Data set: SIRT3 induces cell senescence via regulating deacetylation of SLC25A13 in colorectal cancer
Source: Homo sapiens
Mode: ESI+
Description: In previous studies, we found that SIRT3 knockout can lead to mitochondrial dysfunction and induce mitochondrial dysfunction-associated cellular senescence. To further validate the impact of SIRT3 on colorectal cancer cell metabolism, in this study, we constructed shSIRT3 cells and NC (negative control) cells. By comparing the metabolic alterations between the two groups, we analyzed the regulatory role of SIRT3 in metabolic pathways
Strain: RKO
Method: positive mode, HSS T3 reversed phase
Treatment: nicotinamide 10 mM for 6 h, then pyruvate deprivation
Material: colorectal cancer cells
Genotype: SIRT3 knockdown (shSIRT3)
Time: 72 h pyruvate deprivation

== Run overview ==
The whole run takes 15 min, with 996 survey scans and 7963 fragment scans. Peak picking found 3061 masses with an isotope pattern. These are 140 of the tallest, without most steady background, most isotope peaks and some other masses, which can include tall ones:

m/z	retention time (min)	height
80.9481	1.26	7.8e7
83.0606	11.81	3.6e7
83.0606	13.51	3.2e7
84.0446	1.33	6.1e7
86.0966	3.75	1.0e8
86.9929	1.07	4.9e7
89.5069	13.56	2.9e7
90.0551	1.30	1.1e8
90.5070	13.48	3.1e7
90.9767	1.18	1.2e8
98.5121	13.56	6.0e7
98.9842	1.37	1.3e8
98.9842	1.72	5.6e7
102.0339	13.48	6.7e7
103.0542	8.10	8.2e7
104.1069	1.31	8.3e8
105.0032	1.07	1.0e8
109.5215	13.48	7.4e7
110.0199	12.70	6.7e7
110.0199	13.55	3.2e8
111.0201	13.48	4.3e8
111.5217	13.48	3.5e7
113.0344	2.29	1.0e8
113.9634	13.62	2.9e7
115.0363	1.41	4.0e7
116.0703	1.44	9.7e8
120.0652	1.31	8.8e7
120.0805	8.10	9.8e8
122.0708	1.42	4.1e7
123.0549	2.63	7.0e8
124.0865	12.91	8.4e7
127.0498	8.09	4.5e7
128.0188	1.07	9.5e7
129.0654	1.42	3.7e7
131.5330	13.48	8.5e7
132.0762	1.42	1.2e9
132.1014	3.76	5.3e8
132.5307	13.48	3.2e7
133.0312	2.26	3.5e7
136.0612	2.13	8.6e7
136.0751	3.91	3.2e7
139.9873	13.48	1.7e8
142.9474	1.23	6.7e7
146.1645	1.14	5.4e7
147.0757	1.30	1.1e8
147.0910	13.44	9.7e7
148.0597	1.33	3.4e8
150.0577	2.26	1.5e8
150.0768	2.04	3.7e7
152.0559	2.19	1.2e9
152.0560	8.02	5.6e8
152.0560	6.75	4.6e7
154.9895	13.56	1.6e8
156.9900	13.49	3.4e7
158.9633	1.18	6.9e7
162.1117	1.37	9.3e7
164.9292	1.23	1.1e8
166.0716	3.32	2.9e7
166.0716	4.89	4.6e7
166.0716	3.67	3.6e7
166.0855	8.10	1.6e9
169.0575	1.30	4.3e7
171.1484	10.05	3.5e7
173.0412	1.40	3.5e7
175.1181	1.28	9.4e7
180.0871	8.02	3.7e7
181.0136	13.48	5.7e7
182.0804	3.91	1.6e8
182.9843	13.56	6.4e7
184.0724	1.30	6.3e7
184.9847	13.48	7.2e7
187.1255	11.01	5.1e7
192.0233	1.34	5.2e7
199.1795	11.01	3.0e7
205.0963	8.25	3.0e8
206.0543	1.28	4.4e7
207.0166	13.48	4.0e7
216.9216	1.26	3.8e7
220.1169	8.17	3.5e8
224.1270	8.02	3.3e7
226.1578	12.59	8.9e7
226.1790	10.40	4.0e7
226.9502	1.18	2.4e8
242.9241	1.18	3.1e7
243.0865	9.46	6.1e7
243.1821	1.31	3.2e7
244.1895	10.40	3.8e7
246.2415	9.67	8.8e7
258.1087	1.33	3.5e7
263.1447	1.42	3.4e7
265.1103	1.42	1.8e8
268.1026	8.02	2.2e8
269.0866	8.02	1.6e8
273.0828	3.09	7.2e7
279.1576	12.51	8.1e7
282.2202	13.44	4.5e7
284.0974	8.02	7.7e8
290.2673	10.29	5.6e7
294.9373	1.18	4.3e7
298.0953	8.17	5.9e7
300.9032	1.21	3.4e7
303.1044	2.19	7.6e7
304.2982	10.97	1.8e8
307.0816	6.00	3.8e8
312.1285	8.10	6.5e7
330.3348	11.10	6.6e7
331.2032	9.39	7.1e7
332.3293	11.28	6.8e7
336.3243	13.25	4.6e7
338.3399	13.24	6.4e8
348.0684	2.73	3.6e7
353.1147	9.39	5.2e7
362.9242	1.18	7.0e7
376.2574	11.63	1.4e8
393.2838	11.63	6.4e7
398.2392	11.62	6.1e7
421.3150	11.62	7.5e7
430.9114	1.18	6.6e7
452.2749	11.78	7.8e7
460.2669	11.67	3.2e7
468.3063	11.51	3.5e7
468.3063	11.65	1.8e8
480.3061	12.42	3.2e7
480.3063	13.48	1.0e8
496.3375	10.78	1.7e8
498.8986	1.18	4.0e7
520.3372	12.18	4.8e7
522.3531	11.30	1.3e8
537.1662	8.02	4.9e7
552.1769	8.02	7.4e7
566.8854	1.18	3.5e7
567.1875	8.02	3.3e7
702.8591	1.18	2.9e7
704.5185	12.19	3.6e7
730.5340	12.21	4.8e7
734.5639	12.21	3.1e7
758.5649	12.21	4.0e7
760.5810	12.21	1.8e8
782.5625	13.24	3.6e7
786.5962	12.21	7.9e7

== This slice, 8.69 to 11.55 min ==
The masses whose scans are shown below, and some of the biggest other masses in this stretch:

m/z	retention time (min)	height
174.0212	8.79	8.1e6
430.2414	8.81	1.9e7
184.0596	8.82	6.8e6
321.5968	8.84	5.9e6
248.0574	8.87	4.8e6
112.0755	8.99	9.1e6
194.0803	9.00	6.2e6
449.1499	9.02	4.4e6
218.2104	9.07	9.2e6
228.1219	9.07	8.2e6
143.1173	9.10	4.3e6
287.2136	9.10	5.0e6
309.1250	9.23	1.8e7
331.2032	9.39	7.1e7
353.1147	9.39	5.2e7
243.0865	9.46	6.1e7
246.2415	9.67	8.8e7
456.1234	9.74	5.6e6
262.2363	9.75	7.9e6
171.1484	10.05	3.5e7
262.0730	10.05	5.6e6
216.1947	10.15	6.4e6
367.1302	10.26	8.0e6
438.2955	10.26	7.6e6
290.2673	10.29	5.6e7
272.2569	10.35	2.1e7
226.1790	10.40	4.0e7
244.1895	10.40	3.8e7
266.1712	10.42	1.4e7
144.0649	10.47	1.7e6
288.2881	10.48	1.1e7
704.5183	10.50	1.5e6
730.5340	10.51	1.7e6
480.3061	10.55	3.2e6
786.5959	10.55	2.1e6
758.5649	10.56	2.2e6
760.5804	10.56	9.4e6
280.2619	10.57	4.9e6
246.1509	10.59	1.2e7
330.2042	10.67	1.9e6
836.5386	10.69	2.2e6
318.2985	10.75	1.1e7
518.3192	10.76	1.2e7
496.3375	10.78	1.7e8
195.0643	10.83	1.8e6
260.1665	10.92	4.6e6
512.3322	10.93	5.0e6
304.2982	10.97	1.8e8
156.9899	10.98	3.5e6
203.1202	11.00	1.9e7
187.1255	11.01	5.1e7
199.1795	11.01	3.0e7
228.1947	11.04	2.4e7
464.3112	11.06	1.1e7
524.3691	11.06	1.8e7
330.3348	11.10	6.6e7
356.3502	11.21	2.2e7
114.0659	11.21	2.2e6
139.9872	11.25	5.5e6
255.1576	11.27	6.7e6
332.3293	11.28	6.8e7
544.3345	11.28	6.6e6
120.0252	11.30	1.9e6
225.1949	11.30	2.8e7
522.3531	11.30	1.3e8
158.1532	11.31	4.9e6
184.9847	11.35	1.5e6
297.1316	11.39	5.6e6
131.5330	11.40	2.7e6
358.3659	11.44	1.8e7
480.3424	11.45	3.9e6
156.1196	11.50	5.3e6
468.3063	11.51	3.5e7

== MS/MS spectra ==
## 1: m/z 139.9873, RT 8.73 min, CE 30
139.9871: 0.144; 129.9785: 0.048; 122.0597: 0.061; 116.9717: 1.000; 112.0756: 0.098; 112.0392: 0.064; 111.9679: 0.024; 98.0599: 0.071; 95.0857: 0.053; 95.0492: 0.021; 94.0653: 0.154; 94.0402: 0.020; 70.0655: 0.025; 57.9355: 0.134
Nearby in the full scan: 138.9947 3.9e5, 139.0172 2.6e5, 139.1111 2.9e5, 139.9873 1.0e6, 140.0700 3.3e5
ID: No confident match or formula.

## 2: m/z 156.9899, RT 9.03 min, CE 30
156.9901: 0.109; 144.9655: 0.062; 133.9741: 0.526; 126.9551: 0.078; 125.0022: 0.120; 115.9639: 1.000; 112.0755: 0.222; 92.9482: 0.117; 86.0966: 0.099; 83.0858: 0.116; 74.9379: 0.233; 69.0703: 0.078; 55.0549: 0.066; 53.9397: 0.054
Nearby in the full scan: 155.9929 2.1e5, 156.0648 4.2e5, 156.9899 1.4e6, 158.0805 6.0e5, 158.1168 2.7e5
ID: Reads as inorganic or metal-containing ion.

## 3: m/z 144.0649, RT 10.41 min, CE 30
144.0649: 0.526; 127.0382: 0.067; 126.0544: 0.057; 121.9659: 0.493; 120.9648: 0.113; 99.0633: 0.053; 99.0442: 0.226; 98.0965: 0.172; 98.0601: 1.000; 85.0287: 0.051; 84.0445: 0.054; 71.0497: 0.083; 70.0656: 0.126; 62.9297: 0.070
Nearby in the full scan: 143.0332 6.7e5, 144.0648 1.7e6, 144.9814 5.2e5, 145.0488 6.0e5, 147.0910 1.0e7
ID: Ion formula C6H10NO3+; adduct and structure open.
Peak assignments: 144.0649 precursor | 127.0382 C6H7O3+ (NH3 lost) | 126.0544 C6H8NO2+ (H2O lost) | 99.0442 C5H7O2+ (CH3NO lost) | 98.0601 C5H8NO+ (CH2O2 lost) | 85.0287 C4H5O2+ (C2H5NO lost) | 84.0445 C4H6NO+ (C2H4O2 lost) | 71.0497 C4H7O+ (C2H3NO2 lost) | 70.0656 C4H8N+ (C2H2O3 lost)

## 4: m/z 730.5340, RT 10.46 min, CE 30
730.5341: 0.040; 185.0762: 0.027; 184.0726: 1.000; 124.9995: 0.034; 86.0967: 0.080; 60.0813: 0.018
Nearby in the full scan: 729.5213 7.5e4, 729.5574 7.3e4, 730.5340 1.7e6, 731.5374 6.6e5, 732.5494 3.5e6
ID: phosphatidylcholine; PC 32:2; C40H76NO8P; [M+H]+.
Peak assignments: 730.5341 precursor | 184.0726 C5H15NO4P+ | 86.0967 C5H12N+

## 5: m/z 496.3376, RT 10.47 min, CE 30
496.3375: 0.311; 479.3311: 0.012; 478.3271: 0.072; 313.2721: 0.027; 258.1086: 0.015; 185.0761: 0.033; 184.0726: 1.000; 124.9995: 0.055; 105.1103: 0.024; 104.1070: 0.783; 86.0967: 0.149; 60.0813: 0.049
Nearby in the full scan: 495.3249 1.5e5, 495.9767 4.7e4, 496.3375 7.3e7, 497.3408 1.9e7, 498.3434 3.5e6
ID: LPC 16:0, C24H50NO7P, [M+H]+; lysophosphatidylcholine by its class-specific fragments.
Peak assignments: 496.3375 precursor | 478.3271 C24H49NO6P+ (H2O lost) | 184.0726 C5H15NO4P+ | 124.9995 C2H6O4P+ | 104.1070 C5H14NO+ | 86.0967 C5H12N+ | 60.0813 C3H10N+

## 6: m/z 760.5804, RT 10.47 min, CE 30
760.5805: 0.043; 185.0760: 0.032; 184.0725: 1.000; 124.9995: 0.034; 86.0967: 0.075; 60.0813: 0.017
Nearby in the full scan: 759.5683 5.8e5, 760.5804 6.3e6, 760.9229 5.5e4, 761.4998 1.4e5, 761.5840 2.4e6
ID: Lipid: PC 34:1 (C42H82NO8P, [M+H]+). Sum composition; the individual chains are not resolved.
Peak assignments: 760.5805 precursor | 184.0725 C5H15NO4P+ | 86.0967 C5H12N+

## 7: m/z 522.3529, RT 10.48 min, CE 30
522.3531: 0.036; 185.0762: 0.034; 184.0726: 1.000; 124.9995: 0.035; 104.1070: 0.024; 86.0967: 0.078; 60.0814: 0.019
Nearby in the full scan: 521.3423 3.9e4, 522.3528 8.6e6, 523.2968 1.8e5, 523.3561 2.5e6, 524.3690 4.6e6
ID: Fragments are those of a lysophosphatidylcholine. Mass fits LPC 18:1, C26H52NO7P, as [M+H]+. Double-bond position and branching are not determined.
Peak assignments: 522.3531 precursor | 184.0726 C5H15NO4P+ | 86.0967 C5H12N+

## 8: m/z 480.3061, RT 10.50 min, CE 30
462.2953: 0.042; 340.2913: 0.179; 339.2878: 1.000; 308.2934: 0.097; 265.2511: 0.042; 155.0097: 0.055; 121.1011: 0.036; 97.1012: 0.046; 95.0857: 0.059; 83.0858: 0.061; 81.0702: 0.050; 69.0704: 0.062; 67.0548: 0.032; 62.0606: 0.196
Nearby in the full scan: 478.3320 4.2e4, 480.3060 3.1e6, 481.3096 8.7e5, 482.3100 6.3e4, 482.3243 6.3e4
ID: lysophosphatidylethanolamine; LPE 18:1; C23H46NO7P; [M+H]+. The chain is known only by its carbons and double bonds.
Peak assignments: 339.2878 C21H39O3+ | 308.2934 C20H38NO+ | 155.0097 C3H8O5P+ | 97.1012 C7H13+ | 95.0857 C7H11+ | 83.0858 C6H11+ | 81.0702 C6H9+ | 69.0704 C5H9+ | 62.0606 C2H8NO+

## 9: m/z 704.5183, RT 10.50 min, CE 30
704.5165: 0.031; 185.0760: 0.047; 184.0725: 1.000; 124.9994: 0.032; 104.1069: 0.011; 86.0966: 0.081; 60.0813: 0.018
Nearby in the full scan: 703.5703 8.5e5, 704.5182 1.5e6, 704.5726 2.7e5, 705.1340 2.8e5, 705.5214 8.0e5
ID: phosphatidylcholine; PC 30:1; C38H74NO8P; [M+H]+.
Peak assignments: 704.5165 precursor | 184.0725 C5H15NO4P+ | 86.0966 C5H12N+

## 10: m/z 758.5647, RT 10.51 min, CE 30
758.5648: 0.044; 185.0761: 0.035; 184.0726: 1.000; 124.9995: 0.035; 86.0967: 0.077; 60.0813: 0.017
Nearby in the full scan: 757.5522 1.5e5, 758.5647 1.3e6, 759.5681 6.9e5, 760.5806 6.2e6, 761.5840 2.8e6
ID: phosphatidylcholine; PC 34:2; C42H80NO8P; [M+H]+. Sum composition; the individual chains are not resolved.
Peak assignments: 758.5648 precursor | 184.0726 C5H15NO4P+ | 86.0967 C5H12N+

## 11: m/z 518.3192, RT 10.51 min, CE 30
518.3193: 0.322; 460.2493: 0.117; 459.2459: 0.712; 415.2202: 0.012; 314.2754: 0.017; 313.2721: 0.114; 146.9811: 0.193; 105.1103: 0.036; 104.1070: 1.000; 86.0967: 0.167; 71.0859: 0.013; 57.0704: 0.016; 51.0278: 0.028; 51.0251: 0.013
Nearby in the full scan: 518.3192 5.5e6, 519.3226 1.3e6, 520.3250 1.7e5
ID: Elutes with scan 5, and together they fit one molecule, C24H50NO7P, as [M+H]+ there and [M+Na]+ here. C24H50NO7P, seen as [M+Na]+: LPC 16:0. Compound class: lysophosphatidylcholine.
Peak assignments: 518.3193 precursor | 459.2459 C21H41NaO7P+ (C3H9N lost) | 415.2202 C19H37NaO6P+ | 146.9811 C2H5NaO4P+ | 104.1070 C5H14NO+ | 86.0967 C5H12N+ | 71.0859 C5H11+ | 57.0704 C4H9+

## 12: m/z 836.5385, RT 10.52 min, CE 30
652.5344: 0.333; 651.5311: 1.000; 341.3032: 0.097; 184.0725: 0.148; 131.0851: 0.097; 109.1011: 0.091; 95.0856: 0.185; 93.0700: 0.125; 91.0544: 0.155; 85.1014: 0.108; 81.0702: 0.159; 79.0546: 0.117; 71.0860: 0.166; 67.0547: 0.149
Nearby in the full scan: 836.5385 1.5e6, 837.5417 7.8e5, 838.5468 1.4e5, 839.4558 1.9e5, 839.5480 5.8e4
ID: Level 3: PS 40:6 | C46H78NO10P | [M+H]+.
Peak assignments: 131.0851 C10H11+ | 109.1011 C8H13+ | 95.0856 C7H11+ | 93.0700 C7H9+ | 91.0544 C7H7+ | 85.1014 C6H13+ | 81.0702 C6H9+ | 79.0546 C6H7+ | 71.0860 C5H11+ | 67.0547 C5H7+

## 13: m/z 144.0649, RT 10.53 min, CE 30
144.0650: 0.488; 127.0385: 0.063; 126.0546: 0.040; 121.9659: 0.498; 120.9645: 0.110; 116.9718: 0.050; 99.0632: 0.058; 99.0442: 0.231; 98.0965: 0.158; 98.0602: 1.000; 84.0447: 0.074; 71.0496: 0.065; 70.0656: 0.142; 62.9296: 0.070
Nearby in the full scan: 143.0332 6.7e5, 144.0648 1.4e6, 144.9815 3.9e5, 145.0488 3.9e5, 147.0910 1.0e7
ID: Ion formula C6H10NO3+; adduct and structure open.
Peak assignments: 144.0650 precursor | 127.0385 C6H7O3+ (NH3 lost) | 99.0442 C5H7O2+ (CH3NO lost) | 98.0602 C5H8NO+ (CH2O2 lost) | 84.0447 C4H6NO+ (C2H4O2 lost) | 71.0496 C4H7O+ (C2H3NO2 lost) | 70.0656 C4H8N+ (C2H2O3 lost)

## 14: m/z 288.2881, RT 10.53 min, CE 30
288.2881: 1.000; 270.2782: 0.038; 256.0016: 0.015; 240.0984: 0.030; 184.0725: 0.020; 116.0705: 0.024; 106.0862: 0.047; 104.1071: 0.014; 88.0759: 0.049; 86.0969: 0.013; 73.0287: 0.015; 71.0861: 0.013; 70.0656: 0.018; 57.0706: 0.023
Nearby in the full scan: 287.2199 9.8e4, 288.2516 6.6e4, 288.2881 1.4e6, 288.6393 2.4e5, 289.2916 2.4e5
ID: Formula C17H37NO2 ([M+H]+), rings plus double bonds: 0. No structure assigned.
Peak assignments: 288.2881 precursor | 270.2782 C17H36NO+ (H2O lost) | 106.0862 C4H12NO2+ | 104.1071 C5H14NO+ | 88.0759 C4H10NO+ | 86.0969 C5H12N+ | 73.0287 C3H5O2+ | 71.0861 C5H11+ | 70.0656 C4H8N+ | 57.0706 C4H9+

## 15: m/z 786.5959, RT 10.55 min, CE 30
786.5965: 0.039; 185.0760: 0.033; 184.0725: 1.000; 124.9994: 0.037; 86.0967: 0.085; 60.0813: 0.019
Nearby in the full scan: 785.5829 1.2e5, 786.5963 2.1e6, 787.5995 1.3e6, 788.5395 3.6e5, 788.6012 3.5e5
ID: [M+H]+ of PC 36:2, C44H84NO8P (rule-based lipid annotation).
Peak assignments: 786.5965 precursor | 184.0725 C5H15NO4P+ | 86.0967 C5H12N+

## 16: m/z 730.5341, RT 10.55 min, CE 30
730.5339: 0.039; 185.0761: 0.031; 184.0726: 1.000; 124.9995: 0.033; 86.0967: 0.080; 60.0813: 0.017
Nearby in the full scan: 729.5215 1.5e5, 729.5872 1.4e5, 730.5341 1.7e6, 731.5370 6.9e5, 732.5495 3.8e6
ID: Lipid: PC 32:2 (C40H76NO8P, [M+H]+). Sum composition; the individual chains are not resolved.
Peak assignments: 730.5339 precursor | 184.0726 C5H15NO4P+ | 86.0967 C5H12N+

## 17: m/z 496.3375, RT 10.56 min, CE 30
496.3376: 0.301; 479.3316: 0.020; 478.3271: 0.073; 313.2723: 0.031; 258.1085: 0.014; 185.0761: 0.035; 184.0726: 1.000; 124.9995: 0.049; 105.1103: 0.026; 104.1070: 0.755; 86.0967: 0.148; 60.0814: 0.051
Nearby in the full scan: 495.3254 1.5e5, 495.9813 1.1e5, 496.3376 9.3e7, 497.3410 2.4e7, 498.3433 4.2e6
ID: Fragments are those of a lysophosphatidylcholine. Mass fits LPC 16:0, C24H50NO7P, as [M+H]+.
Peak assignments: 496.3376 precursor | 478.3271 C24H49NO6P+ (H2O lost) | 184.0726 C5H15NO4P+ | 124.9995 C2H6O4P+ | 104.1070 C5H14NO+ | 86.0967 C5H12N+ | 60.0814 C3H10N+

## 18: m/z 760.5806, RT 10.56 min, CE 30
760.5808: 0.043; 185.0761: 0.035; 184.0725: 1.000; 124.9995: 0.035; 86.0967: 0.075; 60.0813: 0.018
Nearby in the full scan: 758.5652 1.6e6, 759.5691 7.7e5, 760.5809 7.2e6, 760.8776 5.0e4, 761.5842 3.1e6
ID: [M+H]+ of PC 34:1, C42H82NO8P (rule-based lipid annotation). Only the total of carbons and double bonds is known.
Peak assignments: 760.5808 precursor | 184.0725 C5H15NO4P+ | 86.0967 C5H12N+

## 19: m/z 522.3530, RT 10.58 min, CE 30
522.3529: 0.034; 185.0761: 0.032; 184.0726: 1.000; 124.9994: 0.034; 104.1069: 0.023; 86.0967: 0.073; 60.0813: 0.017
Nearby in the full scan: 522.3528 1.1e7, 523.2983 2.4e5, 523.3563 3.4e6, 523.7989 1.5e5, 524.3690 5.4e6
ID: Lipid: LPC 18:1 (C26H52NO7P, [M+H]+). The chain is known only by its carbons and double bonds.
Peak assignments: 522.3529 precursor | 184.0726 C5H15NO4P+ | 86.0967 C5H12N+

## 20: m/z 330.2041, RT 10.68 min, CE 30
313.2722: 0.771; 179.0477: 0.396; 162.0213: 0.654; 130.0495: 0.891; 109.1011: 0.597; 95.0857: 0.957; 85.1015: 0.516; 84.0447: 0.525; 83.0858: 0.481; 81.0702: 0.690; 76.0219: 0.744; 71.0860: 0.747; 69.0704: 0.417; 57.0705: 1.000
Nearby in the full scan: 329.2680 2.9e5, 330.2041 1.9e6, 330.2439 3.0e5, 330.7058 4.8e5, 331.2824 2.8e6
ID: By mass alone: 130.0495 C5H8NO3+, 109.1011 C8H13+, 95.0857 C7H11+, 85.1015 C6H13+, 84.0447 C4H6NO+, 83.0858 C6H11+, 81.0702 C6H9+, 71.0860 C5H11+, 69.0704 C5H9+.

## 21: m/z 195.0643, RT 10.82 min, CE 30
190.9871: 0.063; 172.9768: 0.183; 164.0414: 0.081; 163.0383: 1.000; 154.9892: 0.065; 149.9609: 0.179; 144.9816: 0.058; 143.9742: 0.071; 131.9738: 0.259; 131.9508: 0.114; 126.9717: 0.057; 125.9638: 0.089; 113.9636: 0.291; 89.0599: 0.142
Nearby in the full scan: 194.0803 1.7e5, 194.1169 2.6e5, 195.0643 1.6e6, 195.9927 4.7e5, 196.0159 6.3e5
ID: Likely formula C10H10O4 ([M+H]+, ion C10H11O4+).

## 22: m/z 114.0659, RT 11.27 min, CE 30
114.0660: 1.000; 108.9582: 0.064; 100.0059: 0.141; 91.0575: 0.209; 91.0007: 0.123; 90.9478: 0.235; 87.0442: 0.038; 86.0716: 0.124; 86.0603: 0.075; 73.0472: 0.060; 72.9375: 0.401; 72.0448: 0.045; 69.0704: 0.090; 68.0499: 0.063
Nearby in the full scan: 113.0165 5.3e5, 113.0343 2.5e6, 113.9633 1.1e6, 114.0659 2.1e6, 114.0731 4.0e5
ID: Ion formula C4H8N3O+; adduct and structure open. A better scan would help confirm this. The spectrum may be mixed.

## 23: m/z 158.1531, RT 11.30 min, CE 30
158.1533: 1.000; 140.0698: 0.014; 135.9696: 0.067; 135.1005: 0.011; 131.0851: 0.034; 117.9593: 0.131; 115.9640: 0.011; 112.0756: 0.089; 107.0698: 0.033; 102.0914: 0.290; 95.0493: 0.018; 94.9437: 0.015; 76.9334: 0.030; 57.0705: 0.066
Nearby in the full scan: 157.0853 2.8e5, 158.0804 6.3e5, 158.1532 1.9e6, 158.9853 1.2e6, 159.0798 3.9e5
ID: Likely formula C9H19NO ([M+H]+, ion C9H20NO+).

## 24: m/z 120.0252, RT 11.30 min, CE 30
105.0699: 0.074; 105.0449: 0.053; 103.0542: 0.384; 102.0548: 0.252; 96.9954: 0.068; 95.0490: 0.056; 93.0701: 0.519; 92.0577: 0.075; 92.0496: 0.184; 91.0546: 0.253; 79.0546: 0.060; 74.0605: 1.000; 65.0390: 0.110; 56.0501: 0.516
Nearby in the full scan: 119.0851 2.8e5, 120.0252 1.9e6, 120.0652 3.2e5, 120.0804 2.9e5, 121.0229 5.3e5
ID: No annotation.

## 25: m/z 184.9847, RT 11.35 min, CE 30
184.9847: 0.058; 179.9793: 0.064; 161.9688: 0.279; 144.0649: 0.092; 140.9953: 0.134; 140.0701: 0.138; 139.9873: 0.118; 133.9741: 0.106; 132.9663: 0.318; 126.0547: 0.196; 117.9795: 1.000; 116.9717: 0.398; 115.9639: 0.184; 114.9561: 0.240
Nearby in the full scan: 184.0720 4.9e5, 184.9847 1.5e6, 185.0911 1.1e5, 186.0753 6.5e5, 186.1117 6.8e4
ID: Reads as inorganic or metal-containing ion.

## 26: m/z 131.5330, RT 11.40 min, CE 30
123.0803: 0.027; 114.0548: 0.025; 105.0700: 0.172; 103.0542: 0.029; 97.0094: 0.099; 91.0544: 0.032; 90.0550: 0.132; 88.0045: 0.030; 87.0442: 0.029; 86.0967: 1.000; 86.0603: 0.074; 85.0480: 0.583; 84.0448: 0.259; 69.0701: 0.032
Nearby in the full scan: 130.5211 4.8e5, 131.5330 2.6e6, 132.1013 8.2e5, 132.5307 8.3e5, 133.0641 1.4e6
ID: No annotation.

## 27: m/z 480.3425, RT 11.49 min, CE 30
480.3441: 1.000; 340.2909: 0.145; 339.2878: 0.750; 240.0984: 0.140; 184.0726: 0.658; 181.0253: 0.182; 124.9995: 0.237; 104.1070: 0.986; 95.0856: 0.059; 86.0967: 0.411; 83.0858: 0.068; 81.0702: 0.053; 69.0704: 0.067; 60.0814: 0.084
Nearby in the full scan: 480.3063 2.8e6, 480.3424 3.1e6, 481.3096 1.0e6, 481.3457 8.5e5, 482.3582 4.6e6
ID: Likely formula C24H50NO6P ([M+H]+, ion C24H51NO6P+). Likely class: Glycerophospholipids.
Peak assignments: 480.3441 precursor | 339.2878 C21H39O3+ | 240.0984 C8H19NO5P+ | 184.0726 C5H15NO4P+ | 181.0253 C5H10O5P+ | 124.9995 C2H6O4P+ | 104.1070 C5H14NO+ | 95.0856 C7H11+ | 86.0967 C5H12N+ | 83.0858 C6H11+ | 81.0702 C6H9+ | 69.0704 C5H9+ | 60.0814 C3H10N+

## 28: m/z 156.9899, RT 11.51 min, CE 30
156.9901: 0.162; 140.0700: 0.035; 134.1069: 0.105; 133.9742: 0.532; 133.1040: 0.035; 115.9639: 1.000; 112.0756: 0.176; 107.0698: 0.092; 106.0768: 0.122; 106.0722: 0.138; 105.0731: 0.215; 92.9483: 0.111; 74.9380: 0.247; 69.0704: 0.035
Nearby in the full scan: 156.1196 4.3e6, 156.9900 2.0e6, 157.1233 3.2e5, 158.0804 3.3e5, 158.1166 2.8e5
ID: Reads as inorganic or metal-containing ion. A better scan would help confirm this.

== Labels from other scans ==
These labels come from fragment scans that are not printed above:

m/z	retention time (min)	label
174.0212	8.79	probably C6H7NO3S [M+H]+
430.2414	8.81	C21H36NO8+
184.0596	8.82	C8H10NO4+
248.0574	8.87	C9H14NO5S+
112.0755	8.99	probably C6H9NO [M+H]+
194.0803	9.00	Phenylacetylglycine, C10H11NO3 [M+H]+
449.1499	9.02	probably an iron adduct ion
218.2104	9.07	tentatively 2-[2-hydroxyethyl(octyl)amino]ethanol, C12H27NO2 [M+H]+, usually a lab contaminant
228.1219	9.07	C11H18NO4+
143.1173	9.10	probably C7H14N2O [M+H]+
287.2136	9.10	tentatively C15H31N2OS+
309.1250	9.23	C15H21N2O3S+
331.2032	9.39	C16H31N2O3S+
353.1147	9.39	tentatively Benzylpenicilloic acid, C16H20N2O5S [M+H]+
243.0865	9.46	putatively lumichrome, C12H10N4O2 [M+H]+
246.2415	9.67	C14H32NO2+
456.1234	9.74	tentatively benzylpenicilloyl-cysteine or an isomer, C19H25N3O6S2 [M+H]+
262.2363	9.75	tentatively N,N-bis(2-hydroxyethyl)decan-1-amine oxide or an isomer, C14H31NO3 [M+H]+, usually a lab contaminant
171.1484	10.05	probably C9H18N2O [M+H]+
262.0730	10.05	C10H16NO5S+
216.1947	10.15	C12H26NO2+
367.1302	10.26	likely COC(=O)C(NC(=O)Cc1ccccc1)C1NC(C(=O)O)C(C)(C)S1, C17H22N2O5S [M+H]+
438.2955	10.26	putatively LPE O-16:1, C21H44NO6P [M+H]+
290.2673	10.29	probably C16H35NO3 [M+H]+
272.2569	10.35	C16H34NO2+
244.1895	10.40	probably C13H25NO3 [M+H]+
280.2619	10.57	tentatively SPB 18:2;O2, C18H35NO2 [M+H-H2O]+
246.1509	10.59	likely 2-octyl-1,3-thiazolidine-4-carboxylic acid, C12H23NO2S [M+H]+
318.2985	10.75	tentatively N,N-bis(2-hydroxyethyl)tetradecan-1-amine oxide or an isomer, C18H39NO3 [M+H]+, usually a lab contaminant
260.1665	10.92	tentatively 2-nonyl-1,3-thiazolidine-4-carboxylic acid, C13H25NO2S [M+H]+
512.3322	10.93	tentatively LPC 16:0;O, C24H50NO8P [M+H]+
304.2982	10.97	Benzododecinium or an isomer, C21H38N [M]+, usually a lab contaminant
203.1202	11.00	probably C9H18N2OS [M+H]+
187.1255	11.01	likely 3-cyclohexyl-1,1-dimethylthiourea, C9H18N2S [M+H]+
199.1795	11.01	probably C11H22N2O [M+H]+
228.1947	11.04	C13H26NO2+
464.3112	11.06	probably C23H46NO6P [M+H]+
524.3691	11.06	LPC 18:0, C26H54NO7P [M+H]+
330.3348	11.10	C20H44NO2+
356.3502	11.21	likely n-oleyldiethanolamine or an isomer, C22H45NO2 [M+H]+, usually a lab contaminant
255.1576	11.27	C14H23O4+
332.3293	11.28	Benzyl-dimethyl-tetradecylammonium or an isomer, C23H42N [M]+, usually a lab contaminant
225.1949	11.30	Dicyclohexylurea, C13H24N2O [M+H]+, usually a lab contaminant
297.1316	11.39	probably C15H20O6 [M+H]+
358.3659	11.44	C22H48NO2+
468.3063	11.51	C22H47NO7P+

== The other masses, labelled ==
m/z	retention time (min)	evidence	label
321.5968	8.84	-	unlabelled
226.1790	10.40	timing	probably [M+H-H2O]+ of the molecule that gives 244.1895 (C13H25NO3)
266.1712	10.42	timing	probably [M+Na]+ of the molecule that gives 244.1895 (C13H25NO3)
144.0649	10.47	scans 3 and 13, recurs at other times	C6H10NO3+ (perhaps background, or a peak's tail)
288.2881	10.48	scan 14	probably C17H37NO2 [M+H]+
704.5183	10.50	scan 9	PC 30:1, C38H74NO8P [M+H]+
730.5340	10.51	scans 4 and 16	PC 32:2, C40H76NO8P [M+H]+
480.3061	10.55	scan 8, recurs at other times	LPE 18:1, C23H46NO7P [M+H]+ (perhaps background, or a peak's tail)
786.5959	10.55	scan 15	PC 36:2, C44H84NO8P [M+H]+
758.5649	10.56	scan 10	PC 34:2, C42H80NO8P [M+H]+
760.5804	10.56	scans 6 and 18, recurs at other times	PC 34:1, C42H82NO8P [M+H]+ (perhaps background, or a peak's tail)
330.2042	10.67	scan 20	unlabelled
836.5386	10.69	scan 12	PS 40:6, C46H78NO10P [M+H]+
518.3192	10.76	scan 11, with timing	probably [M+Na]+ of the molecule that gives 496.3375 (LPC 16:0)
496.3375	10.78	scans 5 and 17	LPC 16:0, C24H50NO7P [M+H]+
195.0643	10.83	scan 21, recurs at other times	probably C10H10O4 [M+H]+ (perhaps background, or a peak's tail)
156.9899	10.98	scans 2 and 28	probably an inorganic or metal-containing ion
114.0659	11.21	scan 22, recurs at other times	probably C4H8N3O+ (the spectrum may be mixed) (perhaps background, or a peak's tail)
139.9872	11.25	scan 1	unlabelled
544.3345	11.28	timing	probably [M+Na]+ of the molecule that gives 522.3531 (LPC 18:1)
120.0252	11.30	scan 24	unlabelled
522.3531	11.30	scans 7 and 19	LPC 18:1, C26H52NO7P [M+H]+
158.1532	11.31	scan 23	probably C9H19NO [M+H]+
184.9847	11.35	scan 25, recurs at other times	probably an inorganic or metal-containing ion (perhaps background, or a peak's tail)
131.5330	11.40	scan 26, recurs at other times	unlabelled (perhaps background, or a peak's tail)
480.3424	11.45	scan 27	probably C24H50NO6P [M+H]+
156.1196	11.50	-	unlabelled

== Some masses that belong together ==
- At 10.40 min, 3 masses probably come from one molecule, C13H25NO3: 244.1895 [M+H]+, 266.1712 [M+Na]+ and 226.1790 [M+H-H2O]+.
- At 10.78 min, 2 masses probably come from one molecule, LPC 16:0 (C24H50NO7P): 496.3375 [M+H]+ and 518.3192 [M+Na]+.
- At 11.30 min, 2 masses probably come from one molecule, LPC 18:1 (C26H52NO7P): 522.3531 [M+H]+ and 544.3345 [M+Na]+.